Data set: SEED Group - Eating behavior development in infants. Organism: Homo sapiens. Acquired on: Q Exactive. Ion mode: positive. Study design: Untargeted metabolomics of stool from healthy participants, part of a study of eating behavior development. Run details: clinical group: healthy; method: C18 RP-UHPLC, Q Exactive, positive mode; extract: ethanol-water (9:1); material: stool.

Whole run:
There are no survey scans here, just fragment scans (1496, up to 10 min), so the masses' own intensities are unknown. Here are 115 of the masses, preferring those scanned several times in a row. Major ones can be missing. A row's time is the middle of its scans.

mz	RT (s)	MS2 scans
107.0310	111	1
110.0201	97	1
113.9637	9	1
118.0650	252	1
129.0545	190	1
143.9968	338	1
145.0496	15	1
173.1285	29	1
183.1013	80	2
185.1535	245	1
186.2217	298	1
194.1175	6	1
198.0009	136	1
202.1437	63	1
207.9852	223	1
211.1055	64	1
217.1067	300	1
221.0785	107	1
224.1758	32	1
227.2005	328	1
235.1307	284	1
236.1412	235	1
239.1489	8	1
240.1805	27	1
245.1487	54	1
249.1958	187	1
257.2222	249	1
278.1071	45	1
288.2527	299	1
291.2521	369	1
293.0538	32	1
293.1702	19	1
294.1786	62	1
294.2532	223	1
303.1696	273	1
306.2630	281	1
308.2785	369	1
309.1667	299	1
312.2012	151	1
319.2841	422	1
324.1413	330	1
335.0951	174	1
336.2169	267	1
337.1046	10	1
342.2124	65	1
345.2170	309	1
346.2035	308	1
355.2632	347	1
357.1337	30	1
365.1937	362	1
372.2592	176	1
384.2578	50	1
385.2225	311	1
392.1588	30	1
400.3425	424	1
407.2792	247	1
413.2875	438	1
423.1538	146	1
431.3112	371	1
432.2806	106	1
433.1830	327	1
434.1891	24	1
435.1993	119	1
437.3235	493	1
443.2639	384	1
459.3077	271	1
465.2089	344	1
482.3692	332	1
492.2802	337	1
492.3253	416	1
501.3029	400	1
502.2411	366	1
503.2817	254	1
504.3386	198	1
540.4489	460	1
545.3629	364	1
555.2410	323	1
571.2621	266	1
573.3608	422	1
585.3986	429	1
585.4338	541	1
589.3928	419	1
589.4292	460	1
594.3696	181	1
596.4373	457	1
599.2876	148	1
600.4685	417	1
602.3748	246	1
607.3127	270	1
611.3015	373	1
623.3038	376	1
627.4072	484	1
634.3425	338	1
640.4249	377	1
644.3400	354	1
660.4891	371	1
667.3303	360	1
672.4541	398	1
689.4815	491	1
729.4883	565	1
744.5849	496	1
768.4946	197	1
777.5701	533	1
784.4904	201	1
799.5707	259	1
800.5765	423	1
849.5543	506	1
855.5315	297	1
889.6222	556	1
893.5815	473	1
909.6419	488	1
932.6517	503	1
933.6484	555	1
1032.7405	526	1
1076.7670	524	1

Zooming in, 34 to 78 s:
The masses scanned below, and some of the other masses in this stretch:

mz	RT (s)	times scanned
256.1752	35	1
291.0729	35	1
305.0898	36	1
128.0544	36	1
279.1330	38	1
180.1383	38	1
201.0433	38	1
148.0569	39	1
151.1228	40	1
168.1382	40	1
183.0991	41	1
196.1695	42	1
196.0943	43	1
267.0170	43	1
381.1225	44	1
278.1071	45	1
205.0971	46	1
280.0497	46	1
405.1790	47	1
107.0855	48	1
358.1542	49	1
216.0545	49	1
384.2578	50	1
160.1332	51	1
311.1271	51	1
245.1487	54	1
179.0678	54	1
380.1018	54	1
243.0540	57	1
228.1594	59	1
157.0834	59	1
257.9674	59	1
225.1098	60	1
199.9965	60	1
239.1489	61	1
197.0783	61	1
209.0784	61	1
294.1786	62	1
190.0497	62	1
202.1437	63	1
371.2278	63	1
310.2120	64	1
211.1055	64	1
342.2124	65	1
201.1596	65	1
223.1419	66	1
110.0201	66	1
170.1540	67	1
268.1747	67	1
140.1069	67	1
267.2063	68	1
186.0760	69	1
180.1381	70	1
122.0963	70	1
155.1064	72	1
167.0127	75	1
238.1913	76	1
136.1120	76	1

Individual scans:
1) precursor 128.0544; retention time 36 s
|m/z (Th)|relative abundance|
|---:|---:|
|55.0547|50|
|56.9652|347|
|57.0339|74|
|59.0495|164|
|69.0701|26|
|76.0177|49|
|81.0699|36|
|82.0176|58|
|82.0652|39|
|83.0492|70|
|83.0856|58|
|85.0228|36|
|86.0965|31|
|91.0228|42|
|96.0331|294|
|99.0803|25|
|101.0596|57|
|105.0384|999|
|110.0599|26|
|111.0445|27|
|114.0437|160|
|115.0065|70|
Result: Small ions: 59.0495 C3H7O+. No confident formula. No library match.

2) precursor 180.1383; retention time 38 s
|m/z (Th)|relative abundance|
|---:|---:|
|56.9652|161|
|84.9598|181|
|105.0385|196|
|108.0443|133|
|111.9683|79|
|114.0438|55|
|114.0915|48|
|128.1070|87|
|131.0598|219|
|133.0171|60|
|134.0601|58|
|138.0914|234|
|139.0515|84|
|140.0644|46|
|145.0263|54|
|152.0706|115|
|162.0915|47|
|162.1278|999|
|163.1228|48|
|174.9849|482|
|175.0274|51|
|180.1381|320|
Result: The ion is C11H18NO+.
Peak formulas, by exact mass:
108.0443 C6H6NO+
114.0915 C6H12NO+
128.1070 C7H14NO+
138.0914 C8H12NO+
162.1278 C11H16N+
180.1381 C11H18NO+ precursor

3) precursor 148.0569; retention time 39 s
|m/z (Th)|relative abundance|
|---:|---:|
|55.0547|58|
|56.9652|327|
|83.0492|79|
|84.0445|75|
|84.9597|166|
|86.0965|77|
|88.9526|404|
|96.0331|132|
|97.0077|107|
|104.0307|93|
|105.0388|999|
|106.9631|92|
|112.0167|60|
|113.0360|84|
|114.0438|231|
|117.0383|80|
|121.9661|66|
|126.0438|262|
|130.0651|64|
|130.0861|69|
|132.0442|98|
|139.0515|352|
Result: No confident formula. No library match.

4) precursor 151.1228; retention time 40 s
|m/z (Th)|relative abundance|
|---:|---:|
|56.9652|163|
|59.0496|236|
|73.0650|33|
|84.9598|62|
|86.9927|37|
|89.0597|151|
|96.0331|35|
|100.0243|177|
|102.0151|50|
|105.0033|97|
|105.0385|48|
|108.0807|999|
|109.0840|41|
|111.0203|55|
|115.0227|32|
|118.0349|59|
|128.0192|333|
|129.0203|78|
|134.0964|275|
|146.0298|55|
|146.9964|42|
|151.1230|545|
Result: Ion C9H15N2+, likely [M+H]+ of C9H14N2; structure open. A better scan would help confirm this.
Peak formulas, by exact mass:
108.0807 C7H10N+
134.0964 C9H12N+
151.1230 C9H15N2+ precursor

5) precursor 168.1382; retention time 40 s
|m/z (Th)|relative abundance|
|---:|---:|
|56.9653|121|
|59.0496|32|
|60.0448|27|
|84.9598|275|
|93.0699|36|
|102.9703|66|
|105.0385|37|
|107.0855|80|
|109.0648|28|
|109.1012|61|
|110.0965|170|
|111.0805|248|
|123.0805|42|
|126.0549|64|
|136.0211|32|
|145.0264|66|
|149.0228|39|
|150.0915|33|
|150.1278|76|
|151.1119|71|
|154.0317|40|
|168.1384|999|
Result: Ion C10H18NO+, likely [M+H]+ of C10H17NO; structure open.
Peak formulas, by exact mass:
59.0496 C3H7O+
60.0448 C2H6NO+
93.0699 C7H9+
107.0855 C8H11+
109.0648 C7H9O+
109.1012 C8H13+
110.0965 C7H12N+
111.0805 C7H11O+
123.0805 C8H11O+
150.1278 C10H16N+
151.1119 C10H15O+
168.1384 C10H18NO+ precursor

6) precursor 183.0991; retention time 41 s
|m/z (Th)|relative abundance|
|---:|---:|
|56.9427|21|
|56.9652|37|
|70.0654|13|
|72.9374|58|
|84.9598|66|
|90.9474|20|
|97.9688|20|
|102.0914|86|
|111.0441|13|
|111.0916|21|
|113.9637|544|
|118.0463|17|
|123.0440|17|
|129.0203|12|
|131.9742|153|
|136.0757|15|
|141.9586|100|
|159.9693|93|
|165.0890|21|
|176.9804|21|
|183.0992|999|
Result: Likely inorganic or metal-containing ion. A better scan would help confirm this.

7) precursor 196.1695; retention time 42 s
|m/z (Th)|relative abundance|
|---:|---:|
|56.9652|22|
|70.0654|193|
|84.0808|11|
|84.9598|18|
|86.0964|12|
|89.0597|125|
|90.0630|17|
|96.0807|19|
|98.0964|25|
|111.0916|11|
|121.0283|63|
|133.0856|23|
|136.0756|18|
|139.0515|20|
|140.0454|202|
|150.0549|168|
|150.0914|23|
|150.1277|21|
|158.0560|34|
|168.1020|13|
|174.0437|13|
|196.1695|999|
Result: Ion C12H22NO+, likely [M+H]+ of C12H21NO; structure open.

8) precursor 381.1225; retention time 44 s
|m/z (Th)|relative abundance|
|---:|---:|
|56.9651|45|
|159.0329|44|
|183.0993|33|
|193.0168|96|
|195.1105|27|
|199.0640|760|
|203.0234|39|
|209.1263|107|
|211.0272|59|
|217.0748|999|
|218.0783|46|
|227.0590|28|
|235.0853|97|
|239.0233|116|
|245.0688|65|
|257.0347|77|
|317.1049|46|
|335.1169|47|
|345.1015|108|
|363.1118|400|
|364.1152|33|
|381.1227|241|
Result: Ion C14H15F2N8O3+; neutral C14H14F2N8O3, RDBE 11; structure open.
Peak formulas, by exact mass:
193.0168 C4H3F2N4O3+
199.0640 C4H9F2N4O3+
211.0272 C7H4FN4O3+
245.0688 C9H6FN8+
335.1169 C13H13F2N8O+
345.1015 C14H11F2N8O+
363.1118 C14H13F2N8O2+
381.1227 C14H15F2N8O3+ precursor

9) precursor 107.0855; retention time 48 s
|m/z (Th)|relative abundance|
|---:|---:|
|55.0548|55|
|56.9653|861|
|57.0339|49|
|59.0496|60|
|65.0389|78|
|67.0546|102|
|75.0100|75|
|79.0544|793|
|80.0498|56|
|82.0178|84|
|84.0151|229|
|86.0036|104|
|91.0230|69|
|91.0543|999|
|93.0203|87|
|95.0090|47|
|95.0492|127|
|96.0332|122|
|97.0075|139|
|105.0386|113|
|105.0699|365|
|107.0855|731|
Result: The ion is C8H11+.

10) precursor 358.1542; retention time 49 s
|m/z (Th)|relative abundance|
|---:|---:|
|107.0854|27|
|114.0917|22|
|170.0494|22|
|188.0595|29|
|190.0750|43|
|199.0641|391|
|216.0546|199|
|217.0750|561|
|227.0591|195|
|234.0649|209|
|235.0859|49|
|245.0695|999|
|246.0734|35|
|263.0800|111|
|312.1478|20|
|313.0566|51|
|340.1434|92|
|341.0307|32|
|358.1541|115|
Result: No confident formula. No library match.

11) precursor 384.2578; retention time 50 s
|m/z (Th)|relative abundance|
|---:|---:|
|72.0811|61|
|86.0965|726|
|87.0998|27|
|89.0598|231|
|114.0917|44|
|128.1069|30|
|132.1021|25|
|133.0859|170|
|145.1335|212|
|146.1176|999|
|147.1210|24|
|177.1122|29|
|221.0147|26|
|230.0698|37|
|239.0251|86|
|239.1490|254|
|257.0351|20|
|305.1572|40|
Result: Tentative composition C17H38NO8+.
Peak formulas, by exact mass:
72.0811 C4H10N+
86.0965 C5H12N+
89.0598 C4H9O2+
114.0917 C6H12NO+
146.1176 C7H16NO2+
239.1490 C10H23O6+

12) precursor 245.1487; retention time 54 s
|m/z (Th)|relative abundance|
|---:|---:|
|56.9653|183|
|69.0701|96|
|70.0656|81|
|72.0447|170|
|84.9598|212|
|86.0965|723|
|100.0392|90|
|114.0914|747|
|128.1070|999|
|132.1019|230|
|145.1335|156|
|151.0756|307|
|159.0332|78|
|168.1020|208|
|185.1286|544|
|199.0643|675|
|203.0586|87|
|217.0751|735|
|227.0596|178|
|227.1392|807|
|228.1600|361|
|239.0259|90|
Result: Tentative composition C11H21N2O4+. A better scan would help confirm this.
Peak formulas, by exact mass:
69.0701 C5H9+
70.0656 C4H8N+
72.0447 C3H6NO+
86.0965 C5H12N+
100.0392 C4H6NO2+
114.0914 C6H12NO+
128.1070 C7H14NO+
132.1019 C6H14NO2+
145.1335 C7H17N2O+
151.0756 C9H11O2+
168.1020 C9H14NO2+
185.1286 C9H17N2O2+
227.1392 C11H19N2O3+
Structure candidates for C11H20N2O4 [M+H]+, most likely first:
0.07 CC(=O)NCCCCCNC(=O)CCC(=O)O (in silico)
0.03 Hydroxyprolyl-Isoleucine, CCC(C)C(NC(=O)C1CC(O)CN1)C(=O)O
0.03 isoleucyl-hydroxyproline, CCC(C)C(N)C(=O)N1CC(O)CC1C(=O)O
0.87 not listed

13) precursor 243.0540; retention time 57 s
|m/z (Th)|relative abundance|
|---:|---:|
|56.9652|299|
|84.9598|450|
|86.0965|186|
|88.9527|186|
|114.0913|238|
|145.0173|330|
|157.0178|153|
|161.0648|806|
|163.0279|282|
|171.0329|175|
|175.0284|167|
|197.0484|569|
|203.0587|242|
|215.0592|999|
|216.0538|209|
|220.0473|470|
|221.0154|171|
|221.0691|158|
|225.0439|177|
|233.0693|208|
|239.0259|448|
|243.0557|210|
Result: Precursor loses H2O to 225.0439, CO to 215.0592, CH2O2 to 197.0484. No confident formula. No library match.

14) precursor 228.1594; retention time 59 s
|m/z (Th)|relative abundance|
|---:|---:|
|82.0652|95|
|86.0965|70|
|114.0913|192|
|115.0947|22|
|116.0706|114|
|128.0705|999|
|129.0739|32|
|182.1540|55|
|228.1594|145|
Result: Ion C12H22NO3+, likely [M+H]+ of C12H21NO3; structure open.
Peak formulas, by exact mass:
82.0652 C5H8N+
86.0965 C5H12N+
114.0913 C6H12NO+
116.0706 C5H10NO2+
128.0705 C6H10NO2+
182.1540 C11H20NO+
228.1594 C12H22NO3+ precursor

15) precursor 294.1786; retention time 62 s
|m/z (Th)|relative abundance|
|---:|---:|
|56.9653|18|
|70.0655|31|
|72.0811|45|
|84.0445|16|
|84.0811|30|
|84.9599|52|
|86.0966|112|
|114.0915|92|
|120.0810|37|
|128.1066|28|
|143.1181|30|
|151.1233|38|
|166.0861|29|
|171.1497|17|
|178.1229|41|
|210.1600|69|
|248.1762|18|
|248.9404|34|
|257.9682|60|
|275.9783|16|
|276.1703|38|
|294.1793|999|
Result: Small ions: 171.1497 C9H19N2O+, 151.1233 C9H15N2+, 143.1181 C7H15N2O+, 114.0915 C6H12NO+, 86.0966 C5H12N+, 84.0811 C5H10N+, 84.0445 C4H6NO+, 72.0811 C4H10N+, 70.0655 C4H8N+. Often a marker: 86.0966 (leucine or isoleucine immonium), 84.0811 (lysine or pipecolate immonium), 70.0655 (proline immonium); isomers are possible. No confident formula. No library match.

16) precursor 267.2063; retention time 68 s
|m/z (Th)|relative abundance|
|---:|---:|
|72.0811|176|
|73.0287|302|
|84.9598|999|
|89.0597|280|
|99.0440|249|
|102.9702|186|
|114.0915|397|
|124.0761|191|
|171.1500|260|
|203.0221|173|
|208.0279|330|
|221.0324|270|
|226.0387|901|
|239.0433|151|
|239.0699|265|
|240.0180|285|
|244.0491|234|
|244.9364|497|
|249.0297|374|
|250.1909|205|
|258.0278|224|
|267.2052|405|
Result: Tentative composition C15H27N2O2+. This ion alone may not settle the call. Some main peaks are unassigned, so the spectrum may be mixed.

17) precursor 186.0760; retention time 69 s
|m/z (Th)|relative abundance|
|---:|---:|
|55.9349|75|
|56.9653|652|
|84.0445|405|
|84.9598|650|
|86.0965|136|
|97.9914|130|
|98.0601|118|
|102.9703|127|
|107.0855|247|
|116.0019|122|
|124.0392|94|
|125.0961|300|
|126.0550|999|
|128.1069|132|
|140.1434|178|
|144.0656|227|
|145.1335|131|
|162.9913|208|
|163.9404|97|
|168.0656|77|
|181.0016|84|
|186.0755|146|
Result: The ion is C8H12NO4+.

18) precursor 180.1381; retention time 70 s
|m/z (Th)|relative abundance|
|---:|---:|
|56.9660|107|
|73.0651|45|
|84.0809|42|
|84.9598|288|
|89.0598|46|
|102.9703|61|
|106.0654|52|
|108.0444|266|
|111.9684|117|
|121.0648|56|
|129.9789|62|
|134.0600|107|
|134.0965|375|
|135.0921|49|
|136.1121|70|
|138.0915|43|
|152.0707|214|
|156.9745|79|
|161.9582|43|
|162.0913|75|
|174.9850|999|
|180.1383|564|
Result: Tentative composition C11H18NO+. A better scan would help confirm this. Some main peaks are unassigned, so the spectrum may be mixed.

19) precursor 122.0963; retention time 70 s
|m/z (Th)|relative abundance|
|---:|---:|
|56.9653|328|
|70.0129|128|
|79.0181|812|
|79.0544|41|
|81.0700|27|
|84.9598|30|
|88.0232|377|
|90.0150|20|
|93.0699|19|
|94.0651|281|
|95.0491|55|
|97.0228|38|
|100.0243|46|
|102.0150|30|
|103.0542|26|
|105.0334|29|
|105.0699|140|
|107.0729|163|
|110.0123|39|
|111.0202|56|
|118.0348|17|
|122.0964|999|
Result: Ion C8H12N+, likely [M+H]+ of C8H11N; structure open.

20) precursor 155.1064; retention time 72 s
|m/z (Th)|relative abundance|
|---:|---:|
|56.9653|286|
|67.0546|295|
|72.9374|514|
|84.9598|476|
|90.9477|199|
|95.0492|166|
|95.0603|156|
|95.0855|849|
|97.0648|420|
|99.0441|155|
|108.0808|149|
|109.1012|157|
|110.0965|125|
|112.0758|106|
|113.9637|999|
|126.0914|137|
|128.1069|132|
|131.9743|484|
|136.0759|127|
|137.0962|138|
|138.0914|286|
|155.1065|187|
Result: Ion C9H15O2+, likely [M+H]+ of C9H14O2; structure open. Some main peaks are unassigned, so the spectrum may be mixed.

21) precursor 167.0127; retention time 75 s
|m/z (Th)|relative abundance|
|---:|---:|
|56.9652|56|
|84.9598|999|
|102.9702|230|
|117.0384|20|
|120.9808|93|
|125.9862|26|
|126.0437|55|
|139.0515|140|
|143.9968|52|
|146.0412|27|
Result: Likely inorganic or metal-containing ion.

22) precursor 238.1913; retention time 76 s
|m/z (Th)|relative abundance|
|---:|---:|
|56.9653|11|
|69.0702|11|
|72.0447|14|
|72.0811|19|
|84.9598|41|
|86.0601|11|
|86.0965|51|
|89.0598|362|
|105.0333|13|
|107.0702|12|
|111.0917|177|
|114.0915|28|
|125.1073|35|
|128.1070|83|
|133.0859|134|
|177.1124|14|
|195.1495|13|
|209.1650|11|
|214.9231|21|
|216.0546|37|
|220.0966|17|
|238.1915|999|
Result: Tentative composition C13H24N3O+. This ion alone may not settle the call.

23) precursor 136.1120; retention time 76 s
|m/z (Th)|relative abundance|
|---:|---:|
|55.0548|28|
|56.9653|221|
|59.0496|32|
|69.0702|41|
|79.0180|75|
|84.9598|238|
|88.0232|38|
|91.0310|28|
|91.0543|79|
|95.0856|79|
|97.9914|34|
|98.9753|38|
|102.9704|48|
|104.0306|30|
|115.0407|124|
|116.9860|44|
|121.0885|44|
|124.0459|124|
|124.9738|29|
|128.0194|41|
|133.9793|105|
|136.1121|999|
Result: Tentative composition C9H14N+.

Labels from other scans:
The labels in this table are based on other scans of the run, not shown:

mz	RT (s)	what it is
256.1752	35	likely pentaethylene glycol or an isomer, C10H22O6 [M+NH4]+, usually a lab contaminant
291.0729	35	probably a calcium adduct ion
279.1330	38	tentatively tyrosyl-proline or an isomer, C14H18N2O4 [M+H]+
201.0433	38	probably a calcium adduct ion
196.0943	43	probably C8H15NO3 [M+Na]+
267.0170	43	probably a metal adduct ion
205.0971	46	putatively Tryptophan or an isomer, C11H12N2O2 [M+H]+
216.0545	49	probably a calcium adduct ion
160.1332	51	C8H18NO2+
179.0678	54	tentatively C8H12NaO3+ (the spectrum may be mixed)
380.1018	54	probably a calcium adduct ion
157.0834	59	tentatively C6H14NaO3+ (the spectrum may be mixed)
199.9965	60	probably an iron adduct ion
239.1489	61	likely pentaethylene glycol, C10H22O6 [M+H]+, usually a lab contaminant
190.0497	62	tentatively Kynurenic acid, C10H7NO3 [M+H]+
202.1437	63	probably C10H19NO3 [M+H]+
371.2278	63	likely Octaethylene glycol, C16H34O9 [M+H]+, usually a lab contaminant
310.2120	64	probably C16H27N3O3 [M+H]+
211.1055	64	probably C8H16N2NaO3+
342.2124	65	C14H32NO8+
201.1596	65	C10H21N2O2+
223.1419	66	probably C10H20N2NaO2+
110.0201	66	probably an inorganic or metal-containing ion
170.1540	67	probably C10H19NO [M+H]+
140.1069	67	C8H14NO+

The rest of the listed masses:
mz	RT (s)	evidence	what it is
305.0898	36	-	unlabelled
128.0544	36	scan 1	unlabelled
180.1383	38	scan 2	C11H18NO+
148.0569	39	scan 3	unlabelled
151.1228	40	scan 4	probably C9H14N2 [M+H]+
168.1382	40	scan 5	probably C10H17NO [M+H]+
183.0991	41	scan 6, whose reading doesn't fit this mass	unlabelled
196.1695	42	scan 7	probably C12H21NO [M+H]+
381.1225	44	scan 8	C14H15F2N8O3+
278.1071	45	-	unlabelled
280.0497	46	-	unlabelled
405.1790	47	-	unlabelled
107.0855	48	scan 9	probably C8H11+
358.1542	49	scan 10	unlabelled
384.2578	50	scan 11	tentatively C17H38NO8+
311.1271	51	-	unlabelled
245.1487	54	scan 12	tentatively C11H21N2O4+
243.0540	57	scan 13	unlabelled
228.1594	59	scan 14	probably C12H21NO3 [M+H]+
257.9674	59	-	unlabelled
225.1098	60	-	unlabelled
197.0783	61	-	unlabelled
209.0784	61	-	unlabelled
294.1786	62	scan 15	unlabelled
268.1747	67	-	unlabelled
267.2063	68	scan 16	tentatively C15H27N2O2+ (the spectrum may be mixed)
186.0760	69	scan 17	probably C8H12NO4+
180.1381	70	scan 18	tentatively C11H18NO+ (the spectrum may be mixed)
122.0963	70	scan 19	probably C8H11N [M+H]+
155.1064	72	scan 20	probably C9H14O2 [M+H]+ (the spectrum may be mixed)
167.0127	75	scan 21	probably an inorganic or metal-containing ion
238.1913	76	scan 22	tentatively C13H24N3O+
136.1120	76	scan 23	tentatively C9H14N+